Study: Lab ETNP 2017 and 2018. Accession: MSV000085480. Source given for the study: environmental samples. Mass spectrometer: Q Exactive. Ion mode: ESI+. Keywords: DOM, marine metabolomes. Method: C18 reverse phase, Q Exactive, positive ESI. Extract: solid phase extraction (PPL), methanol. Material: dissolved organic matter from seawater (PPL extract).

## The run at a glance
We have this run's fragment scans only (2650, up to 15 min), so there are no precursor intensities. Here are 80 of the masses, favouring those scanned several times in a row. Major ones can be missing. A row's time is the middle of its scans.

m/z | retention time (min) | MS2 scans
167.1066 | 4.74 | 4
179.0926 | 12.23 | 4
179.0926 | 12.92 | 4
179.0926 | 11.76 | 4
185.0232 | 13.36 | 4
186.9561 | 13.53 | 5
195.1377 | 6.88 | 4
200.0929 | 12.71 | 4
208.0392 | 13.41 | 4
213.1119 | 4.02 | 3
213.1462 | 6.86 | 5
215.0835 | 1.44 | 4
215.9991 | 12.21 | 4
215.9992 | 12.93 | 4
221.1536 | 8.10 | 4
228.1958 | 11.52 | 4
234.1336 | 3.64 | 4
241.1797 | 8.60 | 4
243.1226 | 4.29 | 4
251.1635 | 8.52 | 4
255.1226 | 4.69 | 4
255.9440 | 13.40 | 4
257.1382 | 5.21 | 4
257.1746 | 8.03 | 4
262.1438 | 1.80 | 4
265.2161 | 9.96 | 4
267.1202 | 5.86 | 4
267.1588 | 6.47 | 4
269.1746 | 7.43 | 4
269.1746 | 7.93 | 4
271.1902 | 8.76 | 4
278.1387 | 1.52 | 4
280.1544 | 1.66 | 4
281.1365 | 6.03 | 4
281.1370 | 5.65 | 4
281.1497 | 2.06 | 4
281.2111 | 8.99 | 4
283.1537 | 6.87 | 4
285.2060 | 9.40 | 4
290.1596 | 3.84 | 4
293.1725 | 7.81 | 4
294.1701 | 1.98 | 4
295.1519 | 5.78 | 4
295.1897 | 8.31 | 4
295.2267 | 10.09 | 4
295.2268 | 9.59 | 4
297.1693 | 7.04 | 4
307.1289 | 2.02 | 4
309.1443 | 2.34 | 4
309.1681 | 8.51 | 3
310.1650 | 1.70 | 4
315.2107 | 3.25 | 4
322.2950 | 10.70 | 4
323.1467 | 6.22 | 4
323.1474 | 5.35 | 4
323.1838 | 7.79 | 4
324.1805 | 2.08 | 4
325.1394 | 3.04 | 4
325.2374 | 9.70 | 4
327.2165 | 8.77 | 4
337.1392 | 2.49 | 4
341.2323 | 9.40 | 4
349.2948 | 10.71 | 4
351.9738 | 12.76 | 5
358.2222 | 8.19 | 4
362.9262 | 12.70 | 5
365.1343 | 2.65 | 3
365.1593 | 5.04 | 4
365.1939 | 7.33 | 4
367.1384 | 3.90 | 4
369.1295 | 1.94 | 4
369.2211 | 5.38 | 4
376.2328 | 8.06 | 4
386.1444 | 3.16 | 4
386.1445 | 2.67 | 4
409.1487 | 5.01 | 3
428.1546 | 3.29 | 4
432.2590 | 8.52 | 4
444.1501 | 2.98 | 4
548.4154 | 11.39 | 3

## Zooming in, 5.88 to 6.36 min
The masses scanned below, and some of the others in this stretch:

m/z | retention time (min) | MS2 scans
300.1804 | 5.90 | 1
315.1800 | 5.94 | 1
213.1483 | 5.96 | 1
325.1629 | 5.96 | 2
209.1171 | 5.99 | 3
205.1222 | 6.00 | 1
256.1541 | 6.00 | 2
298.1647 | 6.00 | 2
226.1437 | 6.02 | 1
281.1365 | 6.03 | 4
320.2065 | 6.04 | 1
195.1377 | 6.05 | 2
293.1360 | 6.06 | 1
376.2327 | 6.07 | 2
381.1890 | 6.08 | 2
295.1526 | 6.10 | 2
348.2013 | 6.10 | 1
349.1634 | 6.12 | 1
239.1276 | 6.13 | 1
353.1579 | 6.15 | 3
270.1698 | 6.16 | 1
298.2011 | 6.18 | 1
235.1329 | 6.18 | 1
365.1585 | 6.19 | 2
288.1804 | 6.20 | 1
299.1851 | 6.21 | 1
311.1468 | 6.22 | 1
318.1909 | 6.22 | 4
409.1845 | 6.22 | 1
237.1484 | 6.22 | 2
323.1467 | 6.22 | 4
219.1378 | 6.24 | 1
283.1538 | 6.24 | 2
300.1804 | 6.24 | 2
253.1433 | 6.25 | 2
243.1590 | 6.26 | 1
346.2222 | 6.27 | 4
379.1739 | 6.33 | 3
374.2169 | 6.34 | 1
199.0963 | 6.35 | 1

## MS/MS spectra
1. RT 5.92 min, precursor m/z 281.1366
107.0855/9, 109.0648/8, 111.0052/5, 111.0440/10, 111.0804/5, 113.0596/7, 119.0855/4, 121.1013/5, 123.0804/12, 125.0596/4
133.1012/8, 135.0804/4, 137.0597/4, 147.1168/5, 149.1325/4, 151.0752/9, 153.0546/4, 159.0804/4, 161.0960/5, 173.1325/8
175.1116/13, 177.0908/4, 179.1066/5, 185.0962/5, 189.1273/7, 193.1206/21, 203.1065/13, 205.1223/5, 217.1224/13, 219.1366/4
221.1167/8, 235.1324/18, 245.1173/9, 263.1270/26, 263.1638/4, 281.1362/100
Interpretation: C13H22NaO5+; most likely C13H22O5 as [M+Na]+. No structure assigned.
Annotated peaks:
  281.1362 precursor
  221.1167 C13H17O3+
  205.1223 C13H17O2+
  203.1065 C13H15O2+
  193.1206 C10H18NaO2+ loss of C3H4O3
  189.1273 C13H17O+
  185.0962 C13H13O+
  179.1066 C11H15O2+
  177.0908 C11H13O2+
  175.1116 C12H15O+
  161.0960 C11H13O+
  159.0804 C11H11O+
  153.0546 C8H9O3+
  151.0752 C9H11O2+
  149.1325 C11H17+
  147.1168 C11H15+
  137.0597 C8H9O2+
  135.0804 C9H11O+
  125.0596 C7H9O2+
  119.0855 C9H11+
  113.0596 C6H9O2+
  111.0804 C7H11O+
  111.0440 C6H7O2+
  111.0052 C3H4NaO3+
  109.0648 C7H9O+
  107.0855 C8H11+

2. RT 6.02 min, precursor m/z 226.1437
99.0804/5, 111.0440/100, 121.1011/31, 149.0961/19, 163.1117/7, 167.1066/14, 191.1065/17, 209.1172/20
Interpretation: The ion is C12H20NO3+.
Annotated peaks:
  209.1172 C12H17O3+ loss of NH3
  191.1065 C12H15O2+ loss of H2O + NH3
  167.1066 C10H15O2+ loss of C2H5NO
  163.1117 C11H15O+ loss of CH5NO2
  149.0961 C10H13O+ loss of C2H7NO2
  111.0440 C6H7O2+
  99.0804 C6H11O+

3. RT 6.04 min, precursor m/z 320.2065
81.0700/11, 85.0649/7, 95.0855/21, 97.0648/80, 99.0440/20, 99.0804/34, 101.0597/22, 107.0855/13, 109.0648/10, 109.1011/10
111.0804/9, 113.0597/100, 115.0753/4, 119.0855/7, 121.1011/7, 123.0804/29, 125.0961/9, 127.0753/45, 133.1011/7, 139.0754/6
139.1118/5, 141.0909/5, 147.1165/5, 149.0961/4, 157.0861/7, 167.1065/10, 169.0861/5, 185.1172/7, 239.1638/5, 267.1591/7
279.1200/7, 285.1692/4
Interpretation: C15H30NO6+; most likely C15H26O6 as [M+NH4]+. No structure assigned.
Possible structures for C15H26O6 [M+NH4]+ (probability):
  21% CC1(C)OCC(C2OC(C)(C)OC2C2COC(C)(C)O2)O1
  79% other
Annotated peaks:
  285.1692 C15H25O5+ loss of H2O + NH3
  267.1591 C15H23O4+ loss of 2 H2O + NH3
  239.1638 C14H23O3+
  185.1172 C10H17O3+
  169.0861 C9H13O3+
  167.1065 C10H15O2+
  157.0861 C8H13O3+
  149.0961 C10H13O+
  147.1165 C11H15+
  141.0909 C8H13O2+
  139.1118 C9H15O+
  139.0754 C8H11O2+
  127.0753 C7H11O2+
  125.0961 C8H13O+
  119.0855 C9H11+
  115.0753 C6H11O2+
  113.0597 C6H9O2+
  111.0804 C7H11O+
  109.1011 C8H13+
  109.0648 C7H9O+
  107.0855 C8H11+
  101.0597 C5H9O2+
  99.0804 C6H11O+
  99.0440 C5H7O2+
  97.0648 C6H9O+
  95.0855 C7H11+
  85.0649 C5H9O+
  81.0700 C6H9+

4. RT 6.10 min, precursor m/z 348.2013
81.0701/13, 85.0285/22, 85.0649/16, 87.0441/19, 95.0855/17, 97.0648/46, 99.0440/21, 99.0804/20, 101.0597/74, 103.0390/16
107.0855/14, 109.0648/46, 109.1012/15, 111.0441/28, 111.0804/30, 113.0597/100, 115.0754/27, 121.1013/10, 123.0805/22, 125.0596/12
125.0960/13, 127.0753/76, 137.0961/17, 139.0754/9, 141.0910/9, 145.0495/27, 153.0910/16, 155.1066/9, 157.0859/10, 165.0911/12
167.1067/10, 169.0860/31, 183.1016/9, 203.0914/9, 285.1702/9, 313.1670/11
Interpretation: C16H30NO7+; most likely C16H26O7 as [M+NH4]+. No structure assigned.
Annotated peaks:
  285.1702 C15H25O5+ loss of CH5NO2
  203.0914 C9H15O5+
  183.1016 C10H15O3+
  169.0860 C9H13O3+
  167.1067 C10H15O2+
  165.0911 C10H13O2+
  157.0859 C8H13O3+
  155.1066 C9H15O2+
  153.0910 C9H13O2+
  145.0495 C6H9O4+
  141.0910 C8H13O2+
  139.0754 C8H11O2+
  127.0753 C7H11O2+
  125.0960 C8H13O+
  125.0596 C7H9O2+
  115.0754 C6H11O2+
  113.0597 C6H9O2+
  111.0804 C7H11O+
  111.0441 C6H7O2+
  109.1012 C8H13+
  109.0648 C7H9O+
  107.0855 C8H11+
  103.0390 C4H7O3+
  101.0597 C5H9O2+
  99.0804 C6H11O+
  99.0440 C5H7O2+
  97.0648 C6H9O+
  95.0855 C7H11+
  87.0441 C4H7O2+
  85.0649 C5H9O+
  85.0285 C4H5O2+
  81.0701 C6H9+

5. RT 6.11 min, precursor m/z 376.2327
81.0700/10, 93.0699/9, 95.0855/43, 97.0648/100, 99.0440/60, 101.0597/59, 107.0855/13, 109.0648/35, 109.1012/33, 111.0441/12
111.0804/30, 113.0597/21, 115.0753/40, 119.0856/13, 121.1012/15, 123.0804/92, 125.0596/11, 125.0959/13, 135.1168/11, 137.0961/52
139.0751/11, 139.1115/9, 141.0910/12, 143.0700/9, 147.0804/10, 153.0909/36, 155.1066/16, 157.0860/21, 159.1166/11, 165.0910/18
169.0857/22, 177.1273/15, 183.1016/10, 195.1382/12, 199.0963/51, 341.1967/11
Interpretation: C18H34NO7+; most likely C18H30O7 as [M+NH4]+. No structure assigned.
Annotated peaks:
  341.1967 C18H29O6+ loss of H2O + NH3
  199.0963 C10H15O4+
  195.1382 C12H19O2+
  183.1016 C10H15O3+
  177.1273 C12H17O+
  169.0857 C9H13O3+
  165.0910 C10H13O2+
  159.1166 C12H15+
  157.0860 C8H13O3+
  155.1066 C9H15O2+
  153.0909 C9H13O2+
  147.0804 C10H11O+
  143.0700 C7H11O3+
  141.0910 C8H13O2+
  139.1115 C9H15O+
  139.0751 C8H11O2+
  135.1168 C10H15+
  125.0959 C8H13O+
  125.0596 C7H9O2+
  119.0856 C9H11+
  115.0753 C6H11O2+
  113.0597 C6H9O2+
  111.0804 C7H11O+
  111.0441 C6H7O2+
  109.1012 C8H13+
  109.0648 C7H9O+
  107.0855 C8H11+
  101.0597 C5H9O2+
  99.0440 C5H7O2+
  97.0648 C6H9O+
  95.0855 C7H11+
  93.0699 C7H9+
  81.0700 C6H9+

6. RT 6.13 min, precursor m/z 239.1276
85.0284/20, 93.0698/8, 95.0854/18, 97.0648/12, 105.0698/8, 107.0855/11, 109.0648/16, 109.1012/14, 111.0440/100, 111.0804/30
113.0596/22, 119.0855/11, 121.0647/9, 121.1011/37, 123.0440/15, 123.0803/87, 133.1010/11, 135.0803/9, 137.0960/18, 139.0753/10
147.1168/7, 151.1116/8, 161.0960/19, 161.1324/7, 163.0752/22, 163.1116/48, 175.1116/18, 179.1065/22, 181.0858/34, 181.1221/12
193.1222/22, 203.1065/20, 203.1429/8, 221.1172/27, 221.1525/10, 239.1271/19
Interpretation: C13H19O4+; most likely C13H18O4 as [M+H]+. No structure assigned.
Annotated peaks:
  239.1271 precursor
  221.1172 C13H17O3+ loss of H2O
  203.1065 C13H15O2+ loss of 2 H2O
  193.1222 C12H17O2+ loss of CH2O2
  181.1221 C11H17O2+ loss of C2H2O2
  181.0858 C10H13O3+ loss of C3H6O
  179.1065 C11H15O2+ loss of C2H4O2
  175.1116 C12H15O+ loss of CH2O2 + H2O
  163.1116 C11H15O+ loss of C2H4O3
  163.0752 C10H11O2+ loss of C3H8O2
  161.1324 C12H17+ loss of CH2O4
  161.0960 C11H13O+ loss of C2H6O3
  151.1116 C10H15O+ loss of C3H4O3
  147.1168 C11H15+ loss of C2H4O4
  139.0753 C8H11O2+
  135.0803 C9H11O+
  123.0440 C7H7O2+
  121.0647 C8H9O+
  119.0855 C9H11+
  113.0596 C6H9O2+
  111.0804 C7H11O+
  111.0440 C6H7O2+
  109.1012 C8H13+
  109.0648 C7H9O+
  107.0855 C8H11+
  105.0698 C8H9+
  97.0648 C6H9O+
  95.0854 C7H11+
  93.0698 C7H9+
  85.0284 C4H5O2+

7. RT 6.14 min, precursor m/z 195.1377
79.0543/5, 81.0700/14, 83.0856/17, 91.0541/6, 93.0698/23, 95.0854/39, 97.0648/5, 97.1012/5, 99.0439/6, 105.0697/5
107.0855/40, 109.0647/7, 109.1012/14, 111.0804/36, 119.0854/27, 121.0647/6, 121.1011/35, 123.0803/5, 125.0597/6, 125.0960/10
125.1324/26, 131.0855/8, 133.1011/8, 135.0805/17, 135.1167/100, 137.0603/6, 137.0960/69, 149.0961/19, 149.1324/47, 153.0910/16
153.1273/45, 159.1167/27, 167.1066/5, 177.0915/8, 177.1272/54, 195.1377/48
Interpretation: The ion is C12H19O2+.
Annotated peaks:
  195.1377 precursor
  177.1272 C12H17O+ loss of H2O
  167.1066 C10H15O2+ loss of C2H4
  159.1167 C12H15+ loss of 2 H2O
  153.1273 C10H17O+ loss of C2H2O
  153.0910 C9H13O2+ loss of C3H6
  149.1324 C11H17+ loss of CH2O2
  149.0961 C10H13O+ loss of C2H6O
  137.0603 C8H9O2+ loss of C4H10
  135.1167 C10H15+ loss of C2H4O2
  135.0805 C9H11O+ loss of C3H8O
  131.0855 C10H11+
  125.1324 C9H17+ loss of C3H2O2
  125.0960 C8H13O+ loss of C4H6O
  125.0597 C7H9O2+ loss of C5H10
  121.0647 C8H9O+ loss of C4H10O
  119.0854 C9H11+ loss of C3H8O2
  111.0804 C7H11O+ loss of C5H8O
  109.1012 C8H13+ loss of C4H6O2
  109.0647 C7H9O+ loss of C5H10O
  107.0855 C8H11+ loss of C4H8O2
  105.0697 C8H9+ loss of C4H10O2
  99.0439 C5H7O2+ loss of C7H12
  97.1012 C7H13+ loss of C5H6O2
  97.0648 C6H9O+ loss of C6H10O
  95.0854 C7H11+
  93.0698 C7H9+
  91.0541 C7H7+
  83.0856 C6H11+
  81.0700 C6H9+
  79.0543 C6H7+

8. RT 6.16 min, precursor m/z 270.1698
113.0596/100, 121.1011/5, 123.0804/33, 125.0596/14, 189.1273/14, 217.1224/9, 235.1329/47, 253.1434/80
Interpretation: The ion is C14H24NO4+.
Annotated peaks:
  253.1434 C14H21O4+ loss of NH3
  235.1329 C14H19O3+ loss of H2O + NH3
  217.1224 C14H17O2+ loss of 2 H2O + NH3
  189.1273 C13H17O+
  125.0596 C7H9O2+
  113.0596 C6H9O2+

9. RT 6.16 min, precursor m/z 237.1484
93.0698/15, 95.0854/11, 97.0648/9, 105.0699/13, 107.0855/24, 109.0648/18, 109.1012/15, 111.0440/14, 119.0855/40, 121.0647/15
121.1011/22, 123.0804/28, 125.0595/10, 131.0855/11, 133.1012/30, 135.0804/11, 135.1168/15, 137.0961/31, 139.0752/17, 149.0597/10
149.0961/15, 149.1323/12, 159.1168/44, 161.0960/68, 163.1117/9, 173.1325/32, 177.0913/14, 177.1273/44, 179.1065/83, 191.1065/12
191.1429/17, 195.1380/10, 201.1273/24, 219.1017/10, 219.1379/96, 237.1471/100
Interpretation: The ion is C14H21O3+.
Annotated peaks:
  237.1471 precursor
  219.1379 C14H19O2+ loss of H2O
  201.1273 C14H17O+ loss of 2 H2O
  195.1380 C12H19O2+ loss of C2H2O
  191.1429 C13H19O+ loss of CH2O2
  191.1065 C12H15O2+ loss of C2H6O
  179.1065 C11H15O2+ loss of C3H6O
  177.1273 C12H17O+ loss of C2H4O2
  177.0913 C11H13O2+ loss of C3H8O
  173.1325 C13H17+ loss of CH2O2 + H2O
  163.1117 C11H15O+ loss of C3H6O2
  161.0960 C11H13O+ loss of C3H8O2
  159.1168 C12H15+ loss of C2H6O3
  149.1323 C11H17+ loss of C3H4O3
  149.0961 C10H13O+ loss of C4H8O2
  149.0597 C9H9O2+ loss of C5H12O
  139.0752 C8H11O2+ loss of C6H10O
  135.1168 C10H15+
  135.0804 C9H11O+
  131.0855 C10H11+
  125.0595 C7H9O2+
  121.0647 C8H9O+
  119.0855 C9H11+
  111.0440 C6H7O2+
  109.1012 C8H13+
  109.0648 C7H9O+
  107.0855 C8H11+
  105.0699 C8H9+
  97.0648 C6H9O+
  95.0854 C7H11+
  93.0698 C7H9+

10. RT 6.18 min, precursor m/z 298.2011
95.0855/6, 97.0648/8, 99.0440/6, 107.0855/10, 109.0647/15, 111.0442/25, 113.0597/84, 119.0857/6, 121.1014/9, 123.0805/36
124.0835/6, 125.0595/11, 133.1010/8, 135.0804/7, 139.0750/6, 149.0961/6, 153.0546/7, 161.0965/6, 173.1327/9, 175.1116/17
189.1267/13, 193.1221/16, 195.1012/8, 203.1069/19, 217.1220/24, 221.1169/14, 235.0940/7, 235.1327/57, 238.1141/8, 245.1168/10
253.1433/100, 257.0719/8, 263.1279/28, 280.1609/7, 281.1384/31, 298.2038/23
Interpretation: Ion formula probably C16H28NO4+.
Annotated peaks:
  298.2038 precursor
  253.1433 C14H21O4+ loss of C2H7N
  235.1327 C14H19O3+
  221.1169 C13H17O3+
  217.1220 C14H17O2+
  203.1069 C13H15O2+
  195.1012 C11H15O3+
  193.1221 C12H17O2+
  189.1267 C13H17O+
  173.1327 C13H17+
  161.0965 C11H13O+
  153.0546 C8H9O3+
  149.0961 C10H13O+
  139.0750 C8H11O2+
  135.0804 C9H11O+
  125.0595 C7H9O2+
  119.0857 C9H11+
  113.0597 C6H9O2+
  111.0442 C6H7O2+
  109.0647 C7H9O+
  107.0855 C8H11+
  99.0440 C5H7O2+
  97.0648 C6H9O+
  95.0855 C7H11+

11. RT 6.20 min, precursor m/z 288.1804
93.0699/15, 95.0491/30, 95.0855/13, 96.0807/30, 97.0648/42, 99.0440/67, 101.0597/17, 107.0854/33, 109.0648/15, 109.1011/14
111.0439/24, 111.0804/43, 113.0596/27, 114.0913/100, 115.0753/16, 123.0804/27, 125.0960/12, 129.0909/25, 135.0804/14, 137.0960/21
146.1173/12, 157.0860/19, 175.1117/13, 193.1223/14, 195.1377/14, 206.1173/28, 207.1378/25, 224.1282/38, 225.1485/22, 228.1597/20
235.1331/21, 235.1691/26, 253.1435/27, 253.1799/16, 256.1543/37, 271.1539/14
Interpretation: The ion is C14H26NO5+.
Annotated peaks:
  271.1539 C14H23O5+ loss of NH3
  256.1543 C13H22NO4+ loss of CH4O
  253.1435 C14H21O4+ loss of H2O + NH3
  235.1331 C14H19O3+ loss of 2 H2O + NH3
  228.1597 C12H22NO3+ loss of C2H4O2
  225.1485 C13H21O3+ loss of CH5NO2
  224.1282 C12H18NO3+
  207.1378 C13H19O2+
  206.1173 C12H16NO2+
  195.1377 C12H19O2+ loss of C2H7NO3
  193.1223 C12H17O2+
  175.1117 C12H15O+
  157.0860 C8H13O3+
  146.1173 C7H16NO2+
  135.0804 C9H11O+
  129.0909 C7H13O2+
  125.0960 C8H13O+
  115.0753 C6H11O2+
  114.0913 C6H12NO+
  113.0596 C6H9O2+
  111.0804 C7H11O+
  111.0439 C6H7O2+
  109.1011 C8H13+
  109.0648 C7H9O+
  107.0854 C8H11+
  101.0597 C5H9O2+
  99.0440 C5H7O2+
  97.0648 C6H9O+
  96.0807 C6H10N+
  95.0855 C7H11+
  95.0491 C6H7O+
  93.0699 C7H9+

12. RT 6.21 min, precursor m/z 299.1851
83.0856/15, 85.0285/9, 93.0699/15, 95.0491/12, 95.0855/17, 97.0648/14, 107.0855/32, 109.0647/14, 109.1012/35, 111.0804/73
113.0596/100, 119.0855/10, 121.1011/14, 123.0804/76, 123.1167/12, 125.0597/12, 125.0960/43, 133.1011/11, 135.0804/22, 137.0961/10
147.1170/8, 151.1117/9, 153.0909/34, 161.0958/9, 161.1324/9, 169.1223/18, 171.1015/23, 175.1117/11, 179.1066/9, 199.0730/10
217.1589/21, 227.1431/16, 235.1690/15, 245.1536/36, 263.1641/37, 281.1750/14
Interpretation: The ion is C16H27O5+.
Annotated peaks:
  281.1750 C16H25O4+ loss of H2O
  263.1641 C16H23O3+ loss of 2 H2O
  245.1536 C16H21O2+ loss of 3 H2O
  235.1690 C15H23O2+ loss of CH2O2 + H2O
  227.1431 C16H19O+
  217.1589 C15H21O+
  179.1066 C11H15O2+
  171.1015 C9H15O3+
  169.1223 C10H17O2+
  161.1324 C12H17+
  161.0958 C11H13O+
  153.0909 C9H13O2+
  151.1117 C10H15O+
  147.1170 C11H15+
  135.0804 C9H11O+
  125.0960 C8H13O+
  125.0597 C7H9O2+
  119.0855 C9H11+
  113.0596 C6H9O2+
  111.0804 C7H11O+
  109.1012 C8H13+
  109.0647 C7H9O+
  107.0855 C8H11+
  97.0648 C6H9O+
  95.0855 C7H11+
  95.0491 C6H7O+
  93.0699 C7H9+
  85.0285 C4H5O2+
  83.0856 C6H11+

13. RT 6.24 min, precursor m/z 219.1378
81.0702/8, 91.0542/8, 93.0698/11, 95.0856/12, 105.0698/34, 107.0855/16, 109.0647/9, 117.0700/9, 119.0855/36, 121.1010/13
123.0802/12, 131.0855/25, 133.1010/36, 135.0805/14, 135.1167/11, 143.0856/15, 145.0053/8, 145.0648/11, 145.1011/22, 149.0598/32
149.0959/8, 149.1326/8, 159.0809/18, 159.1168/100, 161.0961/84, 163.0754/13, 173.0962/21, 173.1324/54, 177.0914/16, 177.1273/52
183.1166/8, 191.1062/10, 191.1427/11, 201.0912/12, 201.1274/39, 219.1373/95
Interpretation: The ion is C14H19O2+.
Annotated peaks:
  219.1373 precursor
  201.1274 C14H17O+ loss of H2O
  191.1427 C13H19O+ loss of CO
  191.1062 C12H15O2+ loss of C2H4
  183.1166 C14H15+ loss of 2 H2O
  177.1273 C12H17O+ loss of C2H2O
  177.0914 C11H13O2+ loss of C3H6
  173.1324 C13H17+ loss of CH2O2
  173.0962 C12H13O+ loss of C2H6O
  163.0754 C10H11O2+ loss of C4H8
  161.0961 C11H13O+ loss of C3H6O
  159.1168 C12H15+ loss of C2H4O2
  159.0809 C11H11O+ loss of C3H8O
  149.1326 C11H17+ loss of C3H2O2
  149.0959 C10H13O+ loss of C4H6O
  149.0598 C9H9O2+ loss of C5H10
  145.1011 C11H13+ loss of C3H6O2
  145.0648 C10H9O+ loss of C4H10O
  143.0856 C11H11+ loss of C3H8O2
  135.1167 C10H15+ loss of C4H4O2
  135.0805 C9H11O+ loss of C5H8O
  131.0855 C10H11+ loss of C4H8O2
  119.0855 C9H11+
  117.0700 C9H9+
  109.0647 C7H9O+
  107.0855 C8H11+
  105.0698 C8H9+
  95.0856 C7H11+
  93.0698 C7H9+
  91.0542 C7H7+
  81.0702 C6H9+

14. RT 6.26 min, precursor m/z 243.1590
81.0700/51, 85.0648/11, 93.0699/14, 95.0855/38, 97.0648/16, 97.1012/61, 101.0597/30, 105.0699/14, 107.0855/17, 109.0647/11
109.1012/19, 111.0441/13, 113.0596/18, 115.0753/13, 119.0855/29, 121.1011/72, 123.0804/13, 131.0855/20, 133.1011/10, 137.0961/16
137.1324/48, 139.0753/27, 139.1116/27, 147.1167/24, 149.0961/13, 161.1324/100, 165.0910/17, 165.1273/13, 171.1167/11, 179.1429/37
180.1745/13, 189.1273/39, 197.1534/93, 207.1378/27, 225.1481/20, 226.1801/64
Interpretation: C13H23O4+; most likely C13H22O4 as [M+H]+. No structure assigned.
Annotated peaks:
  225.1481 C13H21O3+ loss of H2O
  207.1378 C13H19O2+ loss of 2 H2O
  197.1534 C12H21O2+ loss of CH2O2
  189.1273 C13H17O+ loss of 3 H2O
  179.1429 C12H19O+ loss of CH2O2 + H2O
  171.1167 C13H15+
  165.1273 C11H17O+ loss of C2H6O3
  165.0910 C10H13O2+
  161.1324 C12H17+
  149.0961 C10H13O+
  147.1167 C11H15+
  139.1116 C9H15O+
  139.0753 C8H11O2+
  137.1324 C10H17+
  131.0855 C10H11+
  119.0855 C9H11+
  115.0753 C6H11O2+
  113.0596 C6H9O2+
  111.0441 C6H7O2+
  109.1012 C8H13+
  109.0647 C7H9O+
  107.0855 C8H11+
  105.0699 C8H9+
  101.0597 C5H9O2+
  97.1012 C7H13+
  97.0648 C6H9O+
  95.0855 C7H11+
  93.0699 C7H9+
  85.0648 C5H9O+
  81.0700 C6H9+

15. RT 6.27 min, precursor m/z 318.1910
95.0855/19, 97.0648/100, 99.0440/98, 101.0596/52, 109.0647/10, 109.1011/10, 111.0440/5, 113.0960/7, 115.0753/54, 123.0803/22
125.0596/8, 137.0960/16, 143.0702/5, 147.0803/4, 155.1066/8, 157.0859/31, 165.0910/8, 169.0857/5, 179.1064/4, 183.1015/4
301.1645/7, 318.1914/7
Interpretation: The ion is C15H28NO6+.
Annotated peaks:
  318.1914 precursor
  301.1645 C15H25O6+ loss of NH3
  183.1015 C10H15O3+
  169.0857 C9H13O3+
  165.0910 C10H13O2+
  157.0859 C8H13O3+
  155.1066 C9H15O2+
  147.0803 C10H11O+
  143.0702 C7H11O3+
  125.0596 C7H9O2+
  115.0753 C6H11O2+
  113.0960 C7H13O+
  111.0440 C6H7O2+
  109.1011 C8H13+
  109.0647 C7H9O+
  101.0596 C5H9O2+
  99.0440 C5H7O2+
  97.0648 C6H9O+
  95.0855 C7H11+

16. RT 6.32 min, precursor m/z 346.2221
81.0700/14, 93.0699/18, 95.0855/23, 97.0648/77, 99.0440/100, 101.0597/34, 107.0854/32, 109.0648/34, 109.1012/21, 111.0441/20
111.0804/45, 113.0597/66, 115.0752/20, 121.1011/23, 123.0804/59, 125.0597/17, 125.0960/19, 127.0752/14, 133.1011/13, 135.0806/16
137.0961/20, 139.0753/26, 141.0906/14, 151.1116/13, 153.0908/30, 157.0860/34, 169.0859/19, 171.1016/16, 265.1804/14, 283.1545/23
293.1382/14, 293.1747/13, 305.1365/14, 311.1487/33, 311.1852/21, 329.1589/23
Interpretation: C17H32NO6+; most likely C17H28O6 as [M+NH4]+. No structure assigned.
Annotated peaks:
  311.1852 C17H27O5+ loss of H2O + NH3
  293.1747 C17H25O4+ loss of 2 H2O + NH3
  283.1545 C15H23O5+
  265.1804 C16H25O3+
  171.1016 C9H15O3+
  169.0859 C9H13O3+
  157.0860 C8H13O3+
  153.0908 C9H13O2+
  151.1116 C10H15O+
  141.0906 C8H13O2+
  139.0753 C8H11O2+
  135.0806 C9H11O+
  127.0752 C7H11O2+
  125.0960 C8H13O+
  125.0597 C7H9O2+
  115.0752 C6H11O2+
  113.0597 C6H9O2+
  111.0804 C7H11O+
  111.0441 C6H7O2+
  109.1012 C8H13+
  109.0648 C7H9O+
  107.0854 C8H11+
  101.0597 C5H9O2+
  99.0440 C5H7O2+
  97.0648 C6H9O+
  95.0855 C7H11+
  93.0699 C7H9+
  81.0700 C6H9+

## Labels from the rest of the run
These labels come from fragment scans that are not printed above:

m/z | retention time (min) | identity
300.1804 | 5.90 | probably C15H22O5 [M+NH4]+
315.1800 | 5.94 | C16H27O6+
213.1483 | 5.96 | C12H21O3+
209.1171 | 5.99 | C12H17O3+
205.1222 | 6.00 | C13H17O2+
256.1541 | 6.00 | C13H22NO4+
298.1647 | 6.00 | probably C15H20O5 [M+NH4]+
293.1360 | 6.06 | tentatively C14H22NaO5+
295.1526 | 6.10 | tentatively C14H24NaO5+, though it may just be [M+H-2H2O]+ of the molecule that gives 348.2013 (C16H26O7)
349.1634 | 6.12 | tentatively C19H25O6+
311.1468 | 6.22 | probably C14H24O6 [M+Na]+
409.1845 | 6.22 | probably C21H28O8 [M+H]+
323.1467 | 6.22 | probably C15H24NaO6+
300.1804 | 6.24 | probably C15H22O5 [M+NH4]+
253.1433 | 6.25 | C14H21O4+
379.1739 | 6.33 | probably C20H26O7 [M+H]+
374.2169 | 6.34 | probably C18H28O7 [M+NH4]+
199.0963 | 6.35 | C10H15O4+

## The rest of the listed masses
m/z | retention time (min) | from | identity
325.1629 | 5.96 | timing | probably [M+Na]+ of the molecule that gives 320.2065 (C15H26O6)
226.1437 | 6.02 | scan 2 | C12H20NO3+
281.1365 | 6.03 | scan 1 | probably C13H22O5 [M+Na]+
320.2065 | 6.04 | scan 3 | probably C15H26O6 [M+NH4]+
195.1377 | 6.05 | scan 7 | C12H19O2+
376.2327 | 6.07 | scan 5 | probably C18H30O7 [M+NH4]+
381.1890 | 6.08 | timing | probably [M+Na]+ of the molecule that gives 376.2327 (C18H30O7)
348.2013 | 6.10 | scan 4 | probably C16H26O7 [M+NH4]+
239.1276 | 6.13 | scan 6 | probably C13H18O4 [M+H]+
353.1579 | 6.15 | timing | probably [M+Na]+ of the molecule that gives 348.2013 (C16H26O7)
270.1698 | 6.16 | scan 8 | C14H24NO4+
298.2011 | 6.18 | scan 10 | tentatively C16H28NO4+
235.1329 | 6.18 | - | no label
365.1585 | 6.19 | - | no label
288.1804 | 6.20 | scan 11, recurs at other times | C14H26NO5+ (perhaps background, or a peak's tail)
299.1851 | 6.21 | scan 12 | C16H27O5+
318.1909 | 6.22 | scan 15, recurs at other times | C15H28NO6+ (perhaps background, or a peak's tail)
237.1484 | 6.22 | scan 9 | C14H21O3+
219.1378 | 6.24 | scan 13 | C14H19O2+
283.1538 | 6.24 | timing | probably [M+H]+ of the molecule that gives 300.1804 (C15H22O5)
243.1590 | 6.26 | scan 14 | probably C13H22O4 [M+H]+
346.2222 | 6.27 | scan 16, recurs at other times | probably C17H28O6 [M+NH4]+ (perhaps background, or a peak's tail)

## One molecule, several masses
- At 6.04 min, 2 masses probably come from one molecule, C15H26O6: 320.2065 [M+NH4]+ and 325.1629 [M+Na]+.
- At 6.07 min, 2 masses probably come from one molecule, C18H30O7: 376.2327 [M+NH4]+ and 381.1890 [M+Na]+.
- At 6.10 min, 2 masses probably come from one molecule, C16H26O7: 348.2013 [M+NH4]+ and 353.1579 [M+Na]+.
- At 6.24 min, 2 masses probably come from one molecule, C15H22O5: 300.1804 [M+NH4]+ and 283.1538 [M+H]+.